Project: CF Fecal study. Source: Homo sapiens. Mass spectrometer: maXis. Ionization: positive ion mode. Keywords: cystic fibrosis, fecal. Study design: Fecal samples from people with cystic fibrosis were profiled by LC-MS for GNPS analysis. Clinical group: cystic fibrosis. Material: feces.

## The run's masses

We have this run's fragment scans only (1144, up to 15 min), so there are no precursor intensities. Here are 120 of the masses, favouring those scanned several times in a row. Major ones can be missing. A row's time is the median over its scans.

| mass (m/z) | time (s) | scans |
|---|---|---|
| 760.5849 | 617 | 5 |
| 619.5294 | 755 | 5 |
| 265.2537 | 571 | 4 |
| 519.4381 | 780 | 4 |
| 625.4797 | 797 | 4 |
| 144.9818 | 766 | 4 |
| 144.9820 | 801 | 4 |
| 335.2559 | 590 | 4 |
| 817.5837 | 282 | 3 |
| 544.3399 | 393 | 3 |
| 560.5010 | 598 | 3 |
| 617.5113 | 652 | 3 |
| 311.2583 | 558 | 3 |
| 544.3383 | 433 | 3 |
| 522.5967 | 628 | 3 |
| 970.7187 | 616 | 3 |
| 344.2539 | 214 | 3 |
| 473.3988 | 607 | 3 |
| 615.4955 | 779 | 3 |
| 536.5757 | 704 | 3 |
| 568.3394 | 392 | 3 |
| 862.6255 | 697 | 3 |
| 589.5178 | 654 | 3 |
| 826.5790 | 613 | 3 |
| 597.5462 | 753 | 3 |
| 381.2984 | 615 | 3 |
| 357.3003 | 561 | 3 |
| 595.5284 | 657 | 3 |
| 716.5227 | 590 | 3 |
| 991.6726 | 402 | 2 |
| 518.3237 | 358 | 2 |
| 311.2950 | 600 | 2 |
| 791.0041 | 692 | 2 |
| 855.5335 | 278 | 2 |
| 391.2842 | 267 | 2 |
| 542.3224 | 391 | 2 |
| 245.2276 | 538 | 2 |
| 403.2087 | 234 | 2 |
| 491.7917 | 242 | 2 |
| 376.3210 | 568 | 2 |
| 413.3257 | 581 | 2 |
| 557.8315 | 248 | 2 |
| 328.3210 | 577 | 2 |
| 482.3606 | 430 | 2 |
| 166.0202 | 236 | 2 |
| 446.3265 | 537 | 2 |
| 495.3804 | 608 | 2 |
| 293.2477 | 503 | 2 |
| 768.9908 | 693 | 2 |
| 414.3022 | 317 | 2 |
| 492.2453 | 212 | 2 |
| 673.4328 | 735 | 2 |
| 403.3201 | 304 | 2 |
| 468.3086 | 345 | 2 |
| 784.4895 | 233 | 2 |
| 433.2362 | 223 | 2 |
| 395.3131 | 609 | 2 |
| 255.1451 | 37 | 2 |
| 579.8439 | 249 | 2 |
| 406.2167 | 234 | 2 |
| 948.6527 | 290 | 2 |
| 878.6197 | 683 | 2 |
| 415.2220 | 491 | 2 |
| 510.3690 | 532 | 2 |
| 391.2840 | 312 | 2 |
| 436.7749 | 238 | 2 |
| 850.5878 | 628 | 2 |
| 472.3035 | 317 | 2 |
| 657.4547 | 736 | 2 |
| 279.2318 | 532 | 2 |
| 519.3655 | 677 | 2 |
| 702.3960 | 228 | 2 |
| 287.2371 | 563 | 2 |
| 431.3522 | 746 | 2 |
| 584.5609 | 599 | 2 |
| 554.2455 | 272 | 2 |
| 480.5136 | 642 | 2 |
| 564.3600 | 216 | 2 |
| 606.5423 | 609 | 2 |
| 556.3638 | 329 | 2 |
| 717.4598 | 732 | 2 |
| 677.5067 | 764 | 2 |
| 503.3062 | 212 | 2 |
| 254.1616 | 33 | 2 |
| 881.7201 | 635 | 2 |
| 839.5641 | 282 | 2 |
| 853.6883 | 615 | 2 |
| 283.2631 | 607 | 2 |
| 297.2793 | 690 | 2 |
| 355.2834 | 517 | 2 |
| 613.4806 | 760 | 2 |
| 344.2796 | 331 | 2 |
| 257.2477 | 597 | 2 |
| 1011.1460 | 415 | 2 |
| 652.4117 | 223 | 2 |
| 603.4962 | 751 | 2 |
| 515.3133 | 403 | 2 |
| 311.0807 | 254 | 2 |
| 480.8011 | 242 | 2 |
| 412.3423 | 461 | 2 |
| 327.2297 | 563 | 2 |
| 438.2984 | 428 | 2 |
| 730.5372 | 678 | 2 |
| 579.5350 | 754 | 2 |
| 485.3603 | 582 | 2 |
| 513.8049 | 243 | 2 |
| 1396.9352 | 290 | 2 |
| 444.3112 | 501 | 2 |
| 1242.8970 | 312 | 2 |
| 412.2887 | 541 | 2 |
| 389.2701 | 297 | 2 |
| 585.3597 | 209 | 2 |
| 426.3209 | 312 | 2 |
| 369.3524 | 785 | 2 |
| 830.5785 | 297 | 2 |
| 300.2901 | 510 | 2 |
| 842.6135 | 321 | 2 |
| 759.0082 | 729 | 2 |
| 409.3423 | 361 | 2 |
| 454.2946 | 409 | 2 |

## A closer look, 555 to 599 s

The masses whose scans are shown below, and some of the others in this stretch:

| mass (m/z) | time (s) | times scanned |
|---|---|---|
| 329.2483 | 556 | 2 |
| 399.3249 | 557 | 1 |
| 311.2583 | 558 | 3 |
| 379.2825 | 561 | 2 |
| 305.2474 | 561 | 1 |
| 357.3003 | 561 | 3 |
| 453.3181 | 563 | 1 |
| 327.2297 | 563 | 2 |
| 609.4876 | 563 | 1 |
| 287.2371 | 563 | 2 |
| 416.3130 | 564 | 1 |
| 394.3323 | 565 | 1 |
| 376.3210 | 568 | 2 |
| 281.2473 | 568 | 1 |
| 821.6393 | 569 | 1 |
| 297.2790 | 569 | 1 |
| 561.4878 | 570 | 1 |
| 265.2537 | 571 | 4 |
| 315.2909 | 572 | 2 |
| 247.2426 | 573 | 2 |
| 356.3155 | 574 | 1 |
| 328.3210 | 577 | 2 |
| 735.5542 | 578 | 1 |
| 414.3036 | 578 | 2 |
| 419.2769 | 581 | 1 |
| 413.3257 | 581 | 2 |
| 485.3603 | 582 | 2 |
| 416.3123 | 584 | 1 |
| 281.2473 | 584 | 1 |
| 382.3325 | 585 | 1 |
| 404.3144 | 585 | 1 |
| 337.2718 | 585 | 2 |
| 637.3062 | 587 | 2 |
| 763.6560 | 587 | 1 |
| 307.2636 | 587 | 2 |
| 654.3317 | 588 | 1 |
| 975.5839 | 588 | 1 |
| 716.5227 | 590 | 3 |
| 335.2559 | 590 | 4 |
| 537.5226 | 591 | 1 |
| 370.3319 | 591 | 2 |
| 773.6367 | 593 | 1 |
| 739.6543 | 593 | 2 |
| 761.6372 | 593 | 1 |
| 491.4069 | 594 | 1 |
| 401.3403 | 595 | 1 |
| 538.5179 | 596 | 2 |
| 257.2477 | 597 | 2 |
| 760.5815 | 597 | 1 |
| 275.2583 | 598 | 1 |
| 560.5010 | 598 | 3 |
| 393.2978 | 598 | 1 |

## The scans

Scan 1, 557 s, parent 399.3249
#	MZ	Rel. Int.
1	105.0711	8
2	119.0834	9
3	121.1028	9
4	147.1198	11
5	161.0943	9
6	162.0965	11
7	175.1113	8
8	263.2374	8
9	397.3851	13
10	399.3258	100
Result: Tentative composition C27H43O2+.

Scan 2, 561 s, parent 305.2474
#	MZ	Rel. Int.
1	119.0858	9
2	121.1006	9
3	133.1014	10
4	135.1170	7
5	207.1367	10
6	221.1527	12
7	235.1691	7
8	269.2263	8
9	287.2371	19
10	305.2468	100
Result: Tentative: FA 20:4 (C20H32O2, [M+H]+).

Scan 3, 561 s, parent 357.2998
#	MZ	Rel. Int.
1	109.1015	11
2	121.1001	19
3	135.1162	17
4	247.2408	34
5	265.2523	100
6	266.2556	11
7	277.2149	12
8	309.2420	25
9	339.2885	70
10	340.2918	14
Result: Tentative: MG 18:1 (C21H40O4, [M+H]+). The chain is known only by its carbons and double bonds.

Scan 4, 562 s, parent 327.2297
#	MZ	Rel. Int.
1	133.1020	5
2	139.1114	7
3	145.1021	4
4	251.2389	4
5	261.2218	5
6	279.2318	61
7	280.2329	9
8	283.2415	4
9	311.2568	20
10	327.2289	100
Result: Appears at about the same time as scan 2, and together they fit one molecule, C20H32O2, as [M+H]+ there and [M+Na]+ here. The ion is then C20H32NaO2+.
Possible structures for C20H32O2 [M+Na]+ (probability):
- mestanolone, CC12CCC(=O)CC1CCC1C2CCC2(C)C1CCC2(C)O, p=38%
- 13-Epi-2-oxo-kolavelool, C=CC(C)(O)CCC1(C)C(C)CCC2(C)C(C)=CC(=O)CC21, p=6%
- not listed, p=56%

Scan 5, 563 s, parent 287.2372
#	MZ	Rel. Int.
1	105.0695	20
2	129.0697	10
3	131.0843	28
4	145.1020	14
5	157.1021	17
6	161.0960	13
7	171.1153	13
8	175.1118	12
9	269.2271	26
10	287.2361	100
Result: Elutes with scan 2, and the two masses fit one molecule, C20H32O2, as [M+H]+ there and [M+H-H2O]+ here. So this ion is probably C20H31O+.

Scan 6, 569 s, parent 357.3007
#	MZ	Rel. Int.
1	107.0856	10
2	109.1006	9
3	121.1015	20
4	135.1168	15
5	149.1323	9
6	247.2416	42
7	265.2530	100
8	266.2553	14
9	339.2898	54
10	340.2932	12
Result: MG 18:1, C21H40O4, [M+H]+ (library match).

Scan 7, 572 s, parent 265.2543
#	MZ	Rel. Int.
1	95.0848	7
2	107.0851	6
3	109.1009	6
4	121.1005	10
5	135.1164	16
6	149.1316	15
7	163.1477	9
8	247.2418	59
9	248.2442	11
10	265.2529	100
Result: Ion formula C18H33O+; adduct and structure open. Estimated probability 1.00.

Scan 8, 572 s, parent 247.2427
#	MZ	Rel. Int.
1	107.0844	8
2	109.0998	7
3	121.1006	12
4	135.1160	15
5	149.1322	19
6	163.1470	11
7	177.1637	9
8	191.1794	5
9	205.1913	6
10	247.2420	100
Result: Ion formula C18H31+; adduct and structure open. Estimated probability 1.00.

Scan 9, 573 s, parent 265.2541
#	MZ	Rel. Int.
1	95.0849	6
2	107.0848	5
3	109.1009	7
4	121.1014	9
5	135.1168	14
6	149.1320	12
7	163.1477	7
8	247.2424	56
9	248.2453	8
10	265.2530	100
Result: Ion formula C18H33O+; adduct and structure open. Estimated probability 1.00. Class: Fatty Acyls.

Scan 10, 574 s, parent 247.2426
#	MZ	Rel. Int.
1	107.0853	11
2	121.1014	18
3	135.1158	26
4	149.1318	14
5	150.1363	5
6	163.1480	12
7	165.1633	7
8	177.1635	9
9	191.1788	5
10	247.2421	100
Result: Ion formula C18H31+; adduct and structure open. Estimated probability 1.00.

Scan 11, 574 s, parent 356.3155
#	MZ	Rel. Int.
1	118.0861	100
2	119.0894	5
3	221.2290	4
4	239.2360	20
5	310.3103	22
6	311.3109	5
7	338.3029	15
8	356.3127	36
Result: [M+H]+ of C21H41NO3; probably N-Palmitoyl valine, CCCCCCCCCCCCCCCC(=O)NC(C(=O)O)C(C)C or a near isomer. Estimated probability 0.75. Class: Carboxylic acids and derivatives.
Possible structures for C21H41NO3 [M+H]+ (probability):
- N-Palmitoyl valine, CCCCCCCCCCCCCCCC(=O)NC(C(=O)O)C(C)C, p=22%
- not listed, p=78%

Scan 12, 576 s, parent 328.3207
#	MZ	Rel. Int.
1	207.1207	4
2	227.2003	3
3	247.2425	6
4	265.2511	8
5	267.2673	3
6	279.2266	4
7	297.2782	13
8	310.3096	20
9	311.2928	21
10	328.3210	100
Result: Likely formula C20H41NO2 ([M+H]+, ion C20H42NO2+). Estimated probability 0.82.

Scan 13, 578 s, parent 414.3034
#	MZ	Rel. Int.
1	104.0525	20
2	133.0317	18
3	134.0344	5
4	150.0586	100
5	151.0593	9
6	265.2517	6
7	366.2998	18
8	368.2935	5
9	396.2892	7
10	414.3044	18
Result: [M+H]+ of C23H43NO3S. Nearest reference: FA 18:1 amide of methionine; the fit is partial.

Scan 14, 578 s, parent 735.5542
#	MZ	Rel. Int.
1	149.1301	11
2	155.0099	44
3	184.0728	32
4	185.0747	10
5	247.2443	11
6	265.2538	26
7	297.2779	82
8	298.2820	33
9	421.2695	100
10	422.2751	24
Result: No confident match or formula.

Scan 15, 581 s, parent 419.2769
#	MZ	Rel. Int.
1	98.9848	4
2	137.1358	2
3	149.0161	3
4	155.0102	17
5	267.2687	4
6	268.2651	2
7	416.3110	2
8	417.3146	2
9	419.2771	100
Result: Tentative composition C23H40NaO5+.

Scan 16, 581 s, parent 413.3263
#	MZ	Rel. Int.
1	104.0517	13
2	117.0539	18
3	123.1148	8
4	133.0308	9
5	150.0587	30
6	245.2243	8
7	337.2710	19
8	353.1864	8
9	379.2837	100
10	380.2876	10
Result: Tentative composition C24H45O5+.

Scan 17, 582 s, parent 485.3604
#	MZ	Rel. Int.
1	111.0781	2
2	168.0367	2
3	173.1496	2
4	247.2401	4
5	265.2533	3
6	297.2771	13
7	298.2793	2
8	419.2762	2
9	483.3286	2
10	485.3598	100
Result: Likely formula C29H50O4 ([M+Na]+, ion C29H50NaO4+). Another ion of the same compound would help confirm this. Estimated probability 0.89.

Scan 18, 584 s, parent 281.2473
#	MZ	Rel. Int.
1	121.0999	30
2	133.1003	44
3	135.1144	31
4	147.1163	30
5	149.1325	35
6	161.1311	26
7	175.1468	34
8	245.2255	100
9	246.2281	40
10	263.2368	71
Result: Ion formula C18H33O2+; adduct and structure open. Estimated probability 1.00.

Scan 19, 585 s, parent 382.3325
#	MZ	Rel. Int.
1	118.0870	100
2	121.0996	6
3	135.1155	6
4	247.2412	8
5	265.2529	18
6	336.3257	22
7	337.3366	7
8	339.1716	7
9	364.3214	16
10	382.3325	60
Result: Tentatively the lipid FA 18:1 amide of norvaline (C23H43NO3, [M+H]+). Estimated probability 0.59.

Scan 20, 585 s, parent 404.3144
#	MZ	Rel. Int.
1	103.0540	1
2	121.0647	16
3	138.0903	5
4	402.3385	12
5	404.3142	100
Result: Appears at about the same time as scan 19, and the two masses fit one molecule, C23H43NO3, as [M+H]+ there and [M+Na]+ here. From this scan alone: Tentative composition C25H42NO3+. A better scan would help confirm this. Estimated probability 0.69.
Possible structures for C25H41NO3 [M+H]+ (probability):
- Phe-C16:0, CCCCCCCCCCCCCCCC(=O)NC(Cc1ccccc1)C(=O)O, p=38%
- PABA-C18:0, CCCCCCCCCCCCCCCCCC(=O)Nc1ccc(C(=O)O)cc1, p=8%
- not listed, p=54%

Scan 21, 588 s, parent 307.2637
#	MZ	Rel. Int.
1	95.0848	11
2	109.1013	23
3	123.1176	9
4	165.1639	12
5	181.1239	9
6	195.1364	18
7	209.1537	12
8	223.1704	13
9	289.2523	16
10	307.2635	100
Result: Ion formula C20H35O2+; adduct and structure open. Estimated probability 1.00.

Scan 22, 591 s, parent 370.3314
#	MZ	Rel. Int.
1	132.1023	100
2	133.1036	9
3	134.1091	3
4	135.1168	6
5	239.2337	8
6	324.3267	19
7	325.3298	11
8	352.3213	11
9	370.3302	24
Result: [M+H]+ of C22H43NO3. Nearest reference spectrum Leu-C16:0, C(CCCCCCCCCC)CCCCC(=O)NC(CC(C)C)C(=O)O; the fit is partial, so an isomer is as likely. Chain, branch and double-bond positions are not determined.

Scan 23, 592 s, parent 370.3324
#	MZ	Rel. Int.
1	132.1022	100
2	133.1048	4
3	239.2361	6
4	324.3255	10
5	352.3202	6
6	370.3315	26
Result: [M+H]+ of C22H43NO3. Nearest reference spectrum Leu-C16:0, CCCCCCCCCCCCCCCC(=O)NC(CC(C)C)C(=O)O; the fit is partial, so an isomer is as likely. The spectrum does not place double bonds or branches.

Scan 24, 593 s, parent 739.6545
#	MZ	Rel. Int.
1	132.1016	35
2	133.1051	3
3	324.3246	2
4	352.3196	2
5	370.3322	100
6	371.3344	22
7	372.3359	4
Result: Comes out with scan 22, and the two masses fit one molecule, C22H43NO3, as [M+H]+ there and [2M+H]+ here. The ion is then C44H87N2O6+.

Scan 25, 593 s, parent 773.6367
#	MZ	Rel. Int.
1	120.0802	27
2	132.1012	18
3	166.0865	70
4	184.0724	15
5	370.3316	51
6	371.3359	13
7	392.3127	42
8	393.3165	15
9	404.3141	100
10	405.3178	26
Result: Small ions: 166.0865 C9H12NO2+, 120.0802 C8H10N+.

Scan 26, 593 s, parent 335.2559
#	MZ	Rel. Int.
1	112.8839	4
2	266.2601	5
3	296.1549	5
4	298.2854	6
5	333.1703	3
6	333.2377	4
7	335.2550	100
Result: Tentative composition C19H36NaO3+. Another ion of the same compound would help confirm this.

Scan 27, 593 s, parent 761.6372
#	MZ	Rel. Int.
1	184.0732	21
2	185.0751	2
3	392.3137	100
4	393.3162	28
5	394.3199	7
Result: Elutes with scan 22, and the two masses fit one molecule, C22H43NO3, as [M+H]+ there and [2M+Na]+ here. The ion is then C44H86N2NaO6+.

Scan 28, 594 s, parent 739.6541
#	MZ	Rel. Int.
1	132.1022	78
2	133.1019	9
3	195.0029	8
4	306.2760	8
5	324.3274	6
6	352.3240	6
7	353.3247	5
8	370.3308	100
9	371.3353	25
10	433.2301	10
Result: Comes out with scan 22, and the two masses fit one molecule, C22H43NO3, as [M+H]+ there and [2M+H]+ here. The ion is then C44H87N2O6+.

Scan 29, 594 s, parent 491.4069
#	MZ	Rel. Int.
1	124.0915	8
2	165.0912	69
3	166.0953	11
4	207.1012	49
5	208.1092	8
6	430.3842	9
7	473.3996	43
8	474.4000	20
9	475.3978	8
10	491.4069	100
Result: Tentative composition C31H55O4+. Estimated probability 0.52.

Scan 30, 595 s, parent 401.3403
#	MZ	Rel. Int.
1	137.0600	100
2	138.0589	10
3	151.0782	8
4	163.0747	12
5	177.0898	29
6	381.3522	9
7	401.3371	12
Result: Ion formula C27H45O2+; adduct and structure open. Estimated probability 0.99.

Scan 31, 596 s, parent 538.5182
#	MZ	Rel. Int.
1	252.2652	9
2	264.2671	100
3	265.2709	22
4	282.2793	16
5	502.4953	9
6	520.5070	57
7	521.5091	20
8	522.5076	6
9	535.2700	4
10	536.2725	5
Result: Lipid: Cer 18:1;O2/16:0 (C34H67NO3, [M+H]+).

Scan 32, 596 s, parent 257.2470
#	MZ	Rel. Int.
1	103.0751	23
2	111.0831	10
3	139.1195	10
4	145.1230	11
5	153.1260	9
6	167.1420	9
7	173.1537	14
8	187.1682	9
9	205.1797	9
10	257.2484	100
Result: Ion formula C16H33O2+; adduct and structure open.

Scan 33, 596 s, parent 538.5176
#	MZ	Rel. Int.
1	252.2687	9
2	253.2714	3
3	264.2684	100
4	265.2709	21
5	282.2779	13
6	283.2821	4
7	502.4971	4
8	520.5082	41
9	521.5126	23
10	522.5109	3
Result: Level 3: Cer 18:1;O2/16:0 | C34H67NO3 | [M+H]+.

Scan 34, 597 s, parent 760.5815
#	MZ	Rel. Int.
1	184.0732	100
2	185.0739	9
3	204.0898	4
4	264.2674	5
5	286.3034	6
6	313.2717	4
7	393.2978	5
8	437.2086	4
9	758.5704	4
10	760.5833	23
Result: Fragments are those of a phosphatidylcholine. Mass fits PC 34:1, C42H82NO8P, as [M+H]+.

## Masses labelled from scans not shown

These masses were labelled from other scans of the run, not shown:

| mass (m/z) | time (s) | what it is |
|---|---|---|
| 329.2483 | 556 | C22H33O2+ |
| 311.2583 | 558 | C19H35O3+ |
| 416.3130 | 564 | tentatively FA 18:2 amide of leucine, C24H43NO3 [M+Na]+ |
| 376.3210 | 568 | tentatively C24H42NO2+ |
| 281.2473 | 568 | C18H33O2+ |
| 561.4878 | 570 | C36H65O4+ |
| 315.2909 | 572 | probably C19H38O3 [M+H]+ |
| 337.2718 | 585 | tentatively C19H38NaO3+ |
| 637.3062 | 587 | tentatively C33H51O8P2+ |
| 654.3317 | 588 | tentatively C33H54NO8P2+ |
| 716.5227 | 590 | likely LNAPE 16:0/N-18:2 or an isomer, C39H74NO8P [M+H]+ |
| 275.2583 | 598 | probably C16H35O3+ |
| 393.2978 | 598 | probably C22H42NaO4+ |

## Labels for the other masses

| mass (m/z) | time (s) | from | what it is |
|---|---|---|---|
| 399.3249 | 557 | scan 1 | tentatively C27H43O2+ |
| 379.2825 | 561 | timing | probably [M+Na]+ of the molecule that gives 357.3003 (putatively MG 18:1) |
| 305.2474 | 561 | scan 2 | tentatively FA 20:4 or an isomer, C20H32O2 [M+H]+ |
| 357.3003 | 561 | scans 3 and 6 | putatively MG 18:1, C21H40O4 [M+H]+ |
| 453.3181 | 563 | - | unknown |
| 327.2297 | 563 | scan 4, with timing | probably [M+Na]+ of the molecule that gives 305.2474 (tentatively FA 20:4 or an isomer) |
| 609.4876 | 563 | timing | probably [2M+H]+ of the molecule that gives 305.2474 (tentatively FA 20:4 or an isomer) |
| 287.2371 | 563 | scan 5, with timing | probably [M+H-H2O]+ of the molecule that gives 305.2474 (tentatively FA 20:4 or an isomer) |
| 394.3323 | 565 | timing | probably [M+H]+ of the molecule that gives 416.3130 (tentatively FA 18:2 amide of leucine) |
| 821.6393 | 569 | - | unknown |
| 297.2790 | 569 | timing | probably [M+H-H2O]+ of the molecule that gives 315.2909 (C19H38O3) |
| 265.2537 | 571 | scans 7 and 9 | C18H33O+ |
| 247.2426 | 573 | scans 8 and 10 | C18H31+ |
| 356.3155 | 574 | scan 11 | likely N-Palmitoyl valine or an isomer, C21H41NO3 [M+H]+ |
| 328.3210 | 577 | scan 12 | probably C20H41NO2 [M+H]+ |
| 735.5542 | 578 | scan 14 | unknown |
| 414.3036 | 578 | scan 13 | tentatively FA 18:1 amide of methionine or an isomer, C23H43NO3S [M+H]+ |
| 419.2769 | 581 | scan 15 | tentatively C23H40NaO5+ |
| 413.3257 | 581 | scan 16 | tentatively C24H45O5+ |
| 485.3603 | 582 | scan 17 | probably C29H50O4 [M+Na]+ |
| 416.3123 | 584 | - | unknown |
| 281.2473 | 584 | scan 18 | C18H33O2+ |
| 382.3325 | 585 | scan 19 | tentatively FA 18:1 amide of norvaline, C23H43NO3 [M+H]+ |
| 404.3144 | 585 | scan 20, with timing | tentatively C25H42NO3+, though it may just be [M+Na]+ of the molecule that gives 382.3325 (tentatively FA 18:1 amide of norvaline) |
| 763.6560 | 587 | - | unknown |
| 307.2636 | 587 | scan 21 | C20H35O2+ |
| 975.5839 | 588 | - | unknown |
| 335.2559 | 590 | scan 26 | tentatively C19H36NaO3+ |
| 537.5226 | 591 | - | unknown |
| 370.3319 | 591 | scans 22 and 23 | tentatively Leu-C16:0 or an isomer, C22H43NO3 [M+H]+ |
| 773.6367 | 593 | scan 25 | unknown |
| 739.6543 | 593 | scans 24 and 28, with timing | probably [2M+H]+ of the molecule that gives 370.3319 (tentatively Leu-C16:0 or an isomer) |
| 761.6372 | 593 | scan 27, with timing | probably [2M+Na]+ of the molecule that gives 370.3319 (tentatively Leu-C16:0 or an isomer) |
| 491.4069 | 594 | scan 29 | tentatively C31H55O4+ |
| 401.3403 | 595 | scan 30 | C27H45O2+ |
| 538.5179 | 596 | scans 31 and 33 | Cer 18:1;O2/16:0, C34H67NO3 [M+H]+ |
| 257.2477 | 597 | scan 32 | probably C16H33O2+ |
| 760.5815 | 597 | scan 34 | PC 34:1, C42H82NO8P [M+H]+ |
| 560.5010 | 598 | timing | probably [M+Na]+ of the molecule that gives 538.5179 (Cer 18:1;O2/16:0) |

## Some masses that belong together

- At 561 s, 4 masses probably come from one molecule, tentatively FA 20:4 or an isomer (C20H32O2): 305.2474 [M+H]+, 327.2297 [M+Na]+, 287.2371 [M+H-H2O]+ and 609.4876 [2M+H]+.
- At 561 s, 2 masses probably come from one molecule, putatively MG 18:1 (C21H40O4): 357.3003 [M+H]+ and 379.2825 [M+Na]+.
- At 564 s, 2 masses probably come from one molecule, tentatively FA 18:2 amide of leucine (C24H43NO3): 416.3130 [M+Na]+ and 394.3323 [M+H]+.
- At 572 s, 2 masses probably come from one molecule, C19H38O3: 315.2909 [M+H]+ and 297.2790 [M+H-H2O]+.
- At 591 s, 3 masses probably come from one molecule, tentatively Leu-C16:0 or an isomer (C22H43NO3): 370.3319 [M+H]+, 739.6543 [2M+H]+ and 761.6372 [2M+Na]+.
- At 596 s, 2 masses probably come from one molecule, Cer 18:1;O2/16:0 (C34H67NO3): 538.5179 [M+H]+ and 560.5010 [M+Na]+.